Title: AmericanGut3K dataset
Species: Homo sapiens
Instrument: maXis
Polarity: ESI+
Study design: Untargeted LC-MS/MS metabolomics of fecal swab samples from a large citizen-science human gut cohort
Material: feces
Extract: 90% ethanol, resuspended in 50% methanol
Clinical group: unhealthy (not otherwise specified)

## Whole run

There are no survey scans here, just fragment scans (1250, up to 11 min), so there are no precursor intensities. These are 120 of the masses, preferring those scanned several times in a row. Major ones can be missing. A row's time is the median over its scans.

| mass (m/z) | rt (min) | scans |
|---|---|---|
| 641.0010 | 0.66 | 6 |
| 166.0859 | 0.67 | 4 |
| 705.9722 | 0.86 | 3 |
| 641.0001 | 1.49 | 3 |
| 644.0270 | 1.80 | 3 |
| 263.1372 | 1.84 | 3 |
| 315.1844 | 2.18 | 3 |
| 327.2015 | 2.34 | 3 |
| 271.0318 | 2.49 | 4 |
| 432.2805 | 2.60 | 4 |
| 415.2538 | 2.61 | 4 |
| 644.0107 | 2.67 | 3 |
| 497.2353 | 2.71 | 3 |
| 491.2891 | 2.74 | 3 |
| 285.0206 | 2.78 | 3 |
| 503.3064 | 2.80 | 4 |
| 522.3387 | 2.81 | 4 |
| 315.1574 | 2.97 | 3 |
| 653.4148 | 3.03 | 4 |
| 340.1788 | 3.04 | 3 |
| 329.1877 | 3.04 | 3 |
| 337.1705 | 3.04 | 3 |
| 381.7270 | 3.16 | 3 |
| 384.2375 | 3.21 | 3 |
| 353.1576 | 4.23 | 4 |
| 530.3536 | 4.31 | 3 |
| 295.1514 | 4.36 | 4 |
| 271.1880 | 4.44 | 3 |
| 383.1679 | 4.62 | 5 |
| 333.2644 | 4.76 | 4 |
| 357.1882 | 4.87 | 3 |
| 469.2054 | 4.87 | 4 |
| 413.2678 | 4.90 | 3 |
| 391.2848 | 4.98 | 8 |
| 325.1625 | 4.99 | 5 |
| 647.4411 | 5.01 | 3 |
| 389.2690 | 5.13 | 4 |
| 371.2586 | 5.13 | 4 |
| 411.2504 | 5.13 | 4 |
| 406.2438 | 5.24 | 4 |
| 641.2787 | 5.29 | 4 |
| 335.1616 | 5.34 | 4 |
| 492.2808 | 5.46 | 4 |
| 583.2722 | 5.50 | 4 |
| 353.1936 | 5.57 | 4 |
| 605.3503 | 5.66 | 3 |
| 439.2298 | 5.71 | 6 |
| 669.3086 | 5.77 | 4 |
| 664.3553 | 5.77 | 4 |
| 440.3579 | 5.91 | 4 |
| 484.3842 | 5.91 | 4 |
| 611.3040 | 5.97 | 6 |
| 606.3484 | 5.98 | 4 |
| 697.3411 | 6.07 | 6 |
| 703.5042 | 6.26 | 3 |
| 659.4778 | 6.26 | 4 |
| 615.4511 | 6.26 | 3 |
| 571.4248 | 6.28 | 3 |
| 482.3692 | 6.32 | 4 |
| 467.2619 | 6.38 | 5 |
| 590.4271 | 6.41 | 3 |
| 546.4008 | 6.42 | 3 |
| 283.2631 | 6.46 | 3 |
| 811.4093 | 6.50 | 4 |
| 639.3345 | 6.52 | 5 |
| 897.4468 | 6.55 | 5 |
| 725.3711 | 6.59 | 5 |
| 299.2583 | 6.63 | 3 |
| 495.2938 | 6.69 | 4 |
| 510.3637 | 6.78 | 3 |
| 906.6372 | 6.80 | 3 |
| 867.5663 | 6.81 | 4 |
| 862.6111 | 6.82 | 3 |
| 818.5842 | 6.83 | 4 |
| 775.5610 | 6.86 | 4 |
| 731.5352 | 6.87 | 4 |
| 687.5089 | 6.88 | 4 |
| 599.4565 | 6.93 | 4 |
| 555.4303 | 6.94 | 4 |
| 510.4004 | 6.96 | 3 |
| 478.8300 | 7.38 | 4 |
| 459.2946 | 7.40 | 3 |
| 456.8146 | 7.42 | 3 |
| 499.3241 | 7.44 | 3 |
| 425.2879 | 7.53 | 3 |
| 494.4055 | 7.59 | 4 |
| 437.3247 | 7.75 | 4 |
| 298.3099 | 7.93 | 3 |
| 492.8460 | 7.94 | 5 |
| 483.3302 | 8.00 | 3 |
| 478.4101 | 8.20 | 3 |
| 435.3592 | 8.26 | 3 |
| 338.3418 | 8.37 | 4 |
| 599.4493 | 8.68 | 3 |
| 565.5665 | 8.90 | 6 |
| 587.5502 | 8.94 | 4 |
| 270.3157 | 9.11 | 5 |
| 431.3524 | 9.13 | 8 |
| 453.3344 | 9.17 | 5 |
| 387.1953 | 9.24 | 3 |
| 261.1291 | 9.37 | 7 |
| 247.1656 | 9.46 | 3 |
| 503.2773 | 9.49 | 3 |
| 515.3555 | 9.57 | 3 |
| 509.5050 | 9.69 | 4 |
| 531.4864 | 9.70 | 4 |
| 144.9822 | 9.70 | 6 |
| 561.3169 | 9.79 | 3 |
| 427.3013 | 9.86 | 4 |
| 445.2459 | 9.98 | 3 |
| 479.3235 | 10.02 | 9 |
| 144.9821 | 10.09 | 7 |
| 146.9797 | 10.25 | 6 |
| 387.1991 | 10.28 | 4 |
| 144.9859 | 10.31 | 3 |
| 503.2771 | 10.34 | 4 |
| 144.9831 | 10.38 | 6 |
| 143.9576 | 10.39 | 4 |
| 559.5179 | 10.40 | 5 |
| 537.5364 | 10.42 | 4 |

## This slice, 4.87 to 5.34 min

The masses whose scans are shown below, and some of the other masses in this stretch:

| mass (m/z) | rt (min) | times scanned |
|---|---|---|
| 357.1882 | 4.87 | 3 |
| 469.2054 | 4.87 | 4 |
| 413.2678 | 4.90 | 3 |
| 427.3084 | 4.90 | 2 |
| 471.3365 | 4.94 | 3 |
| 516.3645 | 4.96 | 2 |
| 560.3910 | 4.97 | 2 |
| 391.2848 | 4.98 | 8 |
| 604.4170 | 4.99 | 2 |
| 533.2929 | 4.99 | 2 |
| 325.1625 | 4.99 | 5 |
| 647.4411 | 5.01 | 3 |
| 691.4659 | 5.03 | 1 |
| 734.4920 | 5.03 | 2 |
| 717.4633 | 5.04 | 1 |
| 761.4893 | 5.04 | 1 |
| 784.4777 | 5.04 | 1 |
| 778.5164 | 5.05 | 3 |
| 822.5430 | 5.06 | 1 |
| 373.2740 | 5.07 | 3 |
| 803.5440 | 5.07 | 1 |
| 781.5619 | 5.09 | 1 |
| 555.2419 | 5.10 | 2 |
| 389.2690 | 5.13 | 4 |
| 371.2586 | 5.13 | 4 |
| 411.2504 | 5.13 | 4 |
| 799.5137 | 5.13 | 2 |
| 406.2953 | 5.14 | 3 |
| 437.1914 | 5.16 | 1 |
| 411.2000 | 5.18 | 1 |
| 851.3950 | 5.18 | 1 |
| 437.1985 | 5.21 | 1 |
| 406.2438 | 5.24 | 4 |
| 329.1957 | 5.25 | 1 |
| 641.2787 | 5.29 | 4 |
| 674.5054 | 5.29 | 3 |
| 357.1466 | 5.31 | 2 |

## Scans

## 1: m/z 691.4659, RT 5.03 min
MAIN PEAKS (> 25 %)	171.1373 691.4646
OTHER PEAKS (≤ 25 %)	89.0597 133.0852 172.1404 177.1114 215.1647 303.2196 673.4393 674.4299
Likely CCCCCCCC(=O)OCCOCCOCCOCCOCCOCCOCCOCCOCCOCCOCCOCCO (C32H64O14, [M+NH4]+). Likely class: Fatty Acyls. What was isolated is the M+1 isotope of that ion.

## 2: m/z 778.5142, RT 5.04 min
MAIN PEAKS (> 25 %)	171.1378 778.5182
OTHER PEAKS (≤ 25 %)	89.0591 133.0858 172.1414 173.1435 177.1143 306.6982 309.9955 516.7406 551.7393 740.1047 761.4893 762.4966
Likely CCCCCCCC(=O)OCCOCCOCCOCCOCCOCCOCCOCCOCCOCCOCCOCCOCCOCCO (C36H72O16, [M+NH4]+). Likely class: Fatty Acyls.
Candidates for C36H72O16 [M+NH4]+, with the chance of each:
  CCCCCCCC(=O)OCCOCCOCCOCCOCCOCCOCCOCCOCCOCCOCCOCCOCCOCCO: 70%
  CCCCC(CC)C(=O)OCCOCCOCCOCCOCCOCCOCCOCCOCCOCCOCCOCCOCCOCCO: 4%
  other: 26%
Assigned peaks:
  778.5182 C36H76NO16+ precursor
  761.4893 C36H73O16+
  171.1378 C10H19O2+
  133.0858 C6H13O3+
  89.0591 C4H9O2+

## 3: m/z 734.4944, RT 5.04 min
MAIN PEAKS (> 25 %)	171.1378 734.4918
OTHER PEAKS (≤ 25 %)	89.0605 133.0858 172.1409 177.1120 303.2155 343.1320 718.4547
Likely CCCCCCCC(=O)OCCOCCOCCOCCOCCOCCOCCOCCOCCOCCOCCOCCOCCO (C34H68O15, [M+NH4]+). Likely class: Fatty Acyls.
Candidates for C34H68O15 [M+NH4]+, with the chance of each:
  CCCCCCCC(=O)OCCOCCOCCOCCOCCOCCOCCOCCOCCOCCOCCOCCOCCO: 73%
  CCCCC(CC)C(=O)OCCOCCOCCOCCOCCOCCOCCOCCOCCOCCOCCOCCOCCO: 4%
  other: 23%
Assigned peaks:
  734.4918 C34H72NO15+ precursor
  171.1378 C10H19O2+
  133.0858 C6H13O3+
  89.0605 C4H9O2+

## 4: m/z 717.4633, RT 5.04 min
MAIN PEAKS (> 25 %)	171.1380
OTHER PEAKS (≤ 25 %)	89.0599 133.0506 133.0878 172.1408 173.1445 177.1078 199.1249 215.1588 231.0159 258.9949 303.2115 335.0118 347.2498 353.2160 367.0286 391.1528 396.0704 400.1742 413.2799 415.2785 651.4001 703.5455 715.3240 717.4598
Appears at about the same time as scan 3, and together they fit one molecule, C34H68O15, as [M+NH4]+ there and [M+H]+ here. So this ion is probably C34H69O15+.
Candidates for C34H68O15 [M+H]+, with the chance of each:
  CCCCC(CC)C(=O)OCCOCCOCCOCCOCCOCCOCCOCCOCCOCCOCCOCCOCCO: 11%
  CCCCCCCC(=O)OCCOCCOCCOCCOCCOCCOCCOCCOCCOCCOCCOCCOCCO: 10%
  other: 79%
Assigned peaks:
  717.4598 C34H69O15+ precursor
  303.2115 C23H27+
  171.1380 C10H19O2+
  89.0599 C4H9O2+

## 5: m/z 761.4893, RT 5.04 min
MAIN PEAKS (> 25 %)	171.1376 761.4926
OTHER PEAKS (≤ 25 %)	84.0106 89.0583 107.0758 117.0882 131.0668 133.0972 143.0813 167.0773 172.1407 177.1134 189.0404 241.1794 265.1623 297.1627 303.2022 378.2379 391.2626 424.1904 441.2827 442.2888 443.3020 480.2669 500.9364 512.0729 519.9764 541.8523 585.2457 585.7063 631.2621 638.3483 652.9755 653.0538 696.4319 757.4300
Elutes with scan 2, and together they fit one molecule, C36H72O16, as [M+NH4]+ there and [M+H]+ here. So this ion is probably C36H73O16+.
Candidates for C36H72O16 [M+H]+, with the chance of each:
  CCCCC(CC)C(=O)OCCOCCOCCOCCOCCOCCOCCOCCOCCOCCOCCOCCOCCOCCO: 20%
  CCCCCCCC(=O)OCCOCCOCCOCCOCCOCCOCCOCCOCCOCCOCCOCCOCCOCCO: 13%
  other: 67%
Assigned peaks:
  761.4926 C36H73O16+ precursor
  391.2626 C27H35O2+
  297.1627 C23H21+
  241.1794 C14H25O3+
  171.1376 C10H19O2+

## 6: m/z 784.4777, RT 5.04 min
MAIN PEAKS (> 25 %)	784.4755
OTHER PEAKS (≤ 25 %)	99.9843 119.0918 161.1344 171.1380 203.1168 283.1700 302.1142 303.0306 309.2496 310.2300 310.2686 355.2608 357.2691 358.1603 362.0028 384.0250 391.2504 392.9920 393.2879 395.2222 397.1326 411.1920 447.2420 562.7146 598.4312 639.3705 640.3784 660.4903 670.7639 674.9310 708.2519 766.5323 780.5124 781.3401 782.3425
Ion formula probably C36H72NaO16+. What was isolated is the M+1 isotope of that ion.

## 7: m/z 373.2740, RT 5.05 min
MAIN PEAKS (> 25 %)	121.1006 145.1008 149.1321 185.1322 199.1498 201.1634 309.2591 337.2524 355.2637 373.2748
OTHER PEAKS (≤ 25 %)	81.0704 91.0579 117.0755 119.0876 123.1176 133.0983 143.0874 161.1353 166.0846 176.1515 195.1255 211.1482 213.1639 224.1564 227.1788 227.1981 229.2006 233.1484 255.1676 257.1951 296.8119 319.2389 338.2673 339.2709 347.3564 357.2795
The ion is C24H37O3+.

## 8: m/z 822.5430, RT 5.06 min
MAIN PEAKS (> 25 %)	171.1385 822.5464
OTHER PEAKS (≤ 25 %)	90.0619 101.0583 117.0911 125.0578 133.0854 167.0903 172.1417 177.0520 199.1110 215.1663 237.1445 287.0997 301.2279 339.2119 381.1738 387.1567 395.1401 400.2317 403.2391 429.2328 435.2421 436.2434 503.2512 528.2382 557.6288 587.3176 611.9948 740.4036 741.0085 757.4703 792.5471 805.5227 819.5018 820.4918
[M+NH4]+ of C38H76O17; best candidate, uncertain: CCCCCCCC(=O)OCCOCCOCCOCCOCCOCCOCCOCCOCCOCCOCCOCCOCCOCCOCCO. Likely class: Fatty Acyls. A better scan would help confirm this.
Candidates for C38H76O17 [M+NH4]+, with the chance of each:
  CCCCCCCC(=O)OCCOCCOCCOCCOCCOCCOCCOCCOCCOCCOCCOCCOCCOCCOCCO: 64%
  CCCCC(CC)C(=O)OCCOCCOCCOCCOCCOCCOCCOCCOCCOCCOCCOCCOCCOCCOCCO: 3%
  other: 33%
Assigned peaks:
  822.5464 C38H80NO17+ precursor
  171.1385 C10H19O2+
  133.0854 C6H13O3+

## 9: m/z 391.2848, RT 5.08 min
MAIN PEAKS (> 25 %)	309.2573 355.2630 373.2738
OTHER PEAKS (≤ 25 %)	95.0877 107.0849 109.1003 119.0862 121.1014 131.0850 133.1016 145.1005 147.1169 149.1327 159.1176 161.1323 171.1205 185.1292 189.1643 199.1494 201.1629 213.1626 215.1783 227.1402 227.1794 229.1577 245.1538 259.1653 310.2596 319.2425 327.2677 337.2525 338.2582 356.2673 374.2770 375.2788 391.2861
[M+H]+, C24H38O4, CC(CCC(=O)O)C1CCC2C3CCC4CC(O)CCC4(C)C3CC(=O)C12C, 12-Ketolithocholic acid [level 2].
Assigned peaks:
  391.2861 C24H39O4+ precursor
  373.2738 C24H37O3+
  355.2630 C24H35O2+
  337.2525 C24H33O+
  327.2677 C23H35O+
  319.2425 C24H31+
  309.2573 C23H33+
  245.1538 C16H21O2+
  229.1577 C16H21O+
  227.1794 C17H23+
  215.1783 C16H23+
  213.1626 C16H21+
  201.1629 C15H21+
  161.1323 C12H17+
  149.1327 C11H17+
  145.1005 C11H13+

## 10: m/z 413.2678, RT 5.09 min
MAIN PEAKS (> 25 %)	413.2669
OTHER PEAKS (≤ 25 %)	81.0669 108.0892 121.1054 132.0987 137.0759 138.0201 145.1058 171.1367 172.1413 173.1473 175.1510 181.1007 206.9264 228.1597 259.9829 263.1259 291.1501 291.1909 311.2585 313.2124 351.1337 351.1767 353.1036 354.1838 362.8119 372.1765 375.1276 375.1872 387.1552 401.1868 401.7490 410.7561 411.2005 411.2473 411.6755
Comes out with scan 9, and together they fit one molecule, C24H38O4, as [M+H]+ there and [M+Na]+ here. The ion is then C24H38NaO4+.

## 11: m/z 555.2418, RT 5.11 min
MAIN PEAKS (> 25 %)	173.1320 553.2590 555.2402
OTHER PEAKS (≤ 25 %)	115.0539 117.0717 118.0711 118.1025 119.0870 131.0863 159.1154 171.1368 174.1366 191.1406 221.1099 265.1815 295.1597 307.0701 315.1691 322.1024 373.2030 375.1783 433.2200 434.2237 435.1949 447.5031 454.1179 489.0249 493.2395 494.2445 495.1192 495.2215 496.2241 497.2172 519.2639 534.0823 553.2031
Ion formula probably C25H40NaO12+. Another ion of the same compound would help confirm this.

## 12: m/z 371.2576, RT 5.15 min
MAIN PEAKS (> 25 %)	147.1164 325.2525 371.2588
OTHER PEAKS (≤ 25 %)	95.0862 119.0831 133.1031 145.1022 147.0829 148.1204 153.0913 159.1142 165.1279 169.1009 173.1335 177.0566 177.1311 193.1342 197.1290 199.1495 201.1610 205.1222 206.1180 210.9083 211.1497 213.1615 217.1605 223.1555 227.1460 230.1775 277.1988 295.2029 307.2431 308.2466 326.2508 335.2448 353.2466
The ion is C24H35O3+. A better scan would help confirm this.

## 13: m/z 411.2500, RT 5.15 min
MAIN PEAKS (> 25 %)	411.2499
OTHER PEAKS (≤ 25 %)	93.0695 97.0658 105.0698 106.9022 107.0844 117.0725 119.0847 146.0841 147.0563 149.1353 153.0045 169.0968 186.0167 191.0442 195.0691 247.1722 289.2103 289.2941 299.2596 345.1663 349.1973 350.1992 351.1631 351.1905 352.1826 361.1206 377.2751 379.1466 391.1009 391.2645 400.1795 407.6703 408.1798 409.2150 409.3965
Ion formula probably C24H36NaO4+. A better scan would help confirm this.

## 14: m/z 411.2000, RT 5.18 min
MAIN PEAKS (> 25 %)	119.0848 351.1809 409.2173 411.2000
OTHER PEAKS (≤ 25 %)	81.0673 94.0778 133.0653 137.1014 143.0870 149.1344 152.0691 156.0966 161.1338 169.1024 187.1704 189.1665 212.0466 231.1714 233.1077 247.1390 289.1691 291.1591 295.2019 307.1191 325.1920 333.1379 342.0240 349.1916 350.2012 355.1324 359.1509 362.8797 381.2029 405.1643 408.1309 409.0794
The ion is C19H32NaO8+. A better scan would help confirm this.

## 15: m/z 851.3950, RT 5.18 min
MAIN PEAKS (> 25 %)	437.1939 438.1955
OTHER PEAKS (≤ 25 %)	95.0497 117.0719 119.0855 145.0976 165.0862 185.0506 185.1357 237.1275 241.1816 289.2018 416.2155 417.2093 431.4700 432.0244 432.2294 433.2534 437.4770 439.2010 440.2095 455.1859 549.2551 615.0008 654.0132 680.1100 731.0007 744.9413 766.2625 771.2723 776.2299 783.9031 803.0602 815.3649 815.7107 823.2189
Ion formula probably C48H60NaO12+. A better scan would help confirm this.
Assigned peaks:
  119.0855 C9H11+

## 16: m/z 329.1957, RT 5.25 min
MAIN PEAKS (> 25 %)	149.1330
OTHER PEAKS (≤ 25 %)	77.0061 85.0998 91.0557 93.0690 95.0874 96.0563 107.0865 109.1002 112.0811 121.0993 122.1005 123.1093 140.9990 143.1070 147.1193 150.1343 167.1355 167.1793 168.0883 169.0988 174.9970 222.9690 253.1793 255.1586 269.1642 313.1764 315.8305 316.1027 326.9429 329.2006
Ion formula probably C17H29O6+.
Candidates for C17H28O6 [M+H]+, with the chance of each:
  2-(1-adamantylmethoxy)-6-(hydroxymethyl)oxane-3,4,5-triol, OCC1OC(OCC23CC4CC(CC(C4)C2)C3)C(O)C(O)C1O: 10%
  1-ethoxycarbonyloxyundec-6-yn-5-yl ethyl carbonate, CCCCC#CC(CCCCOC(=O)OCC)OC(=O)OCC: 5%
  other: 85%
Assigned peaks:
  255.1586 C14H23O4+
  253.1793 C15H25O3+
  149.1330 C11H17+
  143.1070 C8H15O2+
  109.1002 C8H13+
  93.0690 C7H9+

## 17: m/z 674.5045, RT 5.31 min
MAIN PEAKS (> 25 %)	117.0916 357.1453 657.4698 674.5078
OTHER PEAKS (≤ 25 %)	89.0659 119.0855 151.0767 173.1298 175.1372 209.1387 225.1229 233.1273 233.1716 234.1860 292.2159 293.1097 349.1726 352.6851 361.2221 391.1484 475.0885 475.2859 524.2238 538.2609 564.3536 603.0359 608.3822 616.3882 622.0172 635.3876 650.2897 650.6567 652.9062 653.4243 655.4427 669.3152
The ion is C33H72NO12+. A better scan would help confirm this.

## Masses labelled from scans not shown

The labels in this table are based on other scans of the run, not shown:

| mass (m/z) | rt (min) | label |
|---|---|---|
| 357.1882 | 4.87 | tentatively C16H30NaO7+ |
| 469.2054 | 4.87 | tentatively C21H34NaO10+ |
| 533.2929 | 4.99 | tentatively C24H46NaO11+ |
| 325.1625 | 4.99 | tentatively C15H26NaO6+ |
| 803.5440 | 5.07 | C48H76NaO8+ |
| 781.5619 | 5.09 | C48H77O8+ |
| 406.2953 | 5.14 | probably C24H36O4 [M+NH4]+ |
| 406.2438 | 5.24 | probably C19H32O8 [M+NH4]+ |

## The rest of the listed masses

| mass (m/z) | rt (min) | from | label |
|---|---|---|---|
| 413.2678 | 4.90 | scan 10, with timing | probably [M+Na]+ of the molecule that gives 391.2848 (putatively 12-Ketolithocholic acid) |
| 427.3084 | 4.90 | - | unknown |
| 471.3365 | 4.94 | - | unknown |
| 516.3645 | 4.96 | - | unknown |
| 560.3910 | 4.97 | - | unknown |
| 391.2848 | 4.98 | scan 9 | putatively 12-Ketolithocholic acid, C24H38O4 [M+H]+ |
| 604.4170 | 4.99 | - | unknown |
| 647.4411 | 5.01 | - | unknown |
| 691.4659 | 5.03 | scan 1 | perhaps an isotope peak of C32H68NO14+ |
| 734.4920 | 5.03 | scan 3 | likely CCCCCCCC(=O)OCCOCCOCCOCCOCCOCCOCCOCCOCCOCCOCCOCCOCCO, C34H68O15 [M+NH4]+, usually a lab contaminant |
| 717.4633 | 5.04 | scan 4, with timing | probably [M+H]+ of the molecule that gives 734.4920 (C34H68O15), usually a lab contaminant |
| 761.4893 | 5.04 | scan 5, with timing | probably [M+H]+ of the molecule that gives 778.5164 (C36H72O16), usually a lab contaminant |
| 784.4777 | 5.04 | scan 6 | perhaps an isotope peak of C36H72NaO16+ |
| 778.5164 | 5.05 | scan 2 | likely CCCCCCCC(=O)OCCOCCOCCOCCOCCOCCOCCOCCOCCOCCOCCOCCOCCOCCO, C36H72O16 [M+NH4]+, usually a lab contaminant |
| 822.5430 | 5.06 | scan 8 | tentatively CCCCCCCC(=O)OCCOCCOCCOCCOCCOCCOCCOCCOCCOCCOCCOCCOCCOCCOCCO, C38H76O17 [M+NH4]+, usually a lab contaminant |
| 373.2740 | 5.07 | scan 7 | probably C24H37O3+ |
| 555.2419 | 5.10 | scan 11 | tentatively C25H40NaO12+ |
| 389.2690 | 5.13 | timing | probably [M+H]+ of the molecule that gives 406.2953 (C24H36O4) |
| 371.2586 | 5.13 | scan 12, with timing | probably [M+H-H2O]+ of the molecule that gives 406.2953 (C24H36O4) |
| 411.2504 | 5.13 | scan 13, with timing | probably [M+Na]+ of the molecule that gives 406.2953 (C24H36O4) |
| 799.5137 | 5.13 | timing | probably [2M+Na]+ of the molecule that gives 406.2953 (C24H36O4) |
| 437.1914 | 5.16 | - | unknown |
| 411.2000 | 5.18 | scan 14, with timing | probably [M+Na]+ of the molecule that gives 406.2438 (C19H32O8) |
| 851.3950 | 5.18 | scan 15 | tentatively C48H60NaO12+ |
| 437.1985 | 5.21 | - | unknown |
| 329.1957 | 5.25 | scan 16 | tentatively C17H29O6+ |
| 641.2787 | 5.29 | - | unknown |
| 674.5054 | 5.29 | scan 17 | probably C33H72NO12+ |
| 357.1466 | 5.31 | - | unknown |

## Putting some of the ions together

- At 4.98 min, 2 masses probably come from one molecule, putatively 12-Ketolithocholic acid (C24H38O4): 391.2848 [M+H]+ and 413.2678 [M+Na]+.
- At 5.03 min, 2 masses probably come from one molecule, likely CCCCCCCC(=O)OCCOCCOCCOCCOCCOCCOCCOCCOCCOCCOCCOCCOCCO (C34H68O15), usually a lab contaminant: 734.4920 [M+NH4]+ and 717.4633 [M+H]+.
- At 5.05 min, 2 masses probably come from one molecule, likely CCCCCCCC(=O)OCCOCCOCCOCCOCCOCCOCCOCCOCCOCCOCCOCCOCCOCCO (C36H72O16), usually a lab contaminant: 778.5164 [M+NH4]+ and 761.4893 [M+H]+.
- At 5.14 min, 5 masses probably come from one molecule, C24H36O4: 406.2953 [M+NH4]+, 389.2690 [M+H]+, 411.2504 [M+Na]+, 371.2586 [M+H-H2O]+ and 799.5137 [2M+Na]+.
- At 5.24 min, 2 masses probably come from one molecule, C19H32O8: 406.2438 [M+NH4]+ and 411.2000 [M+Na]+.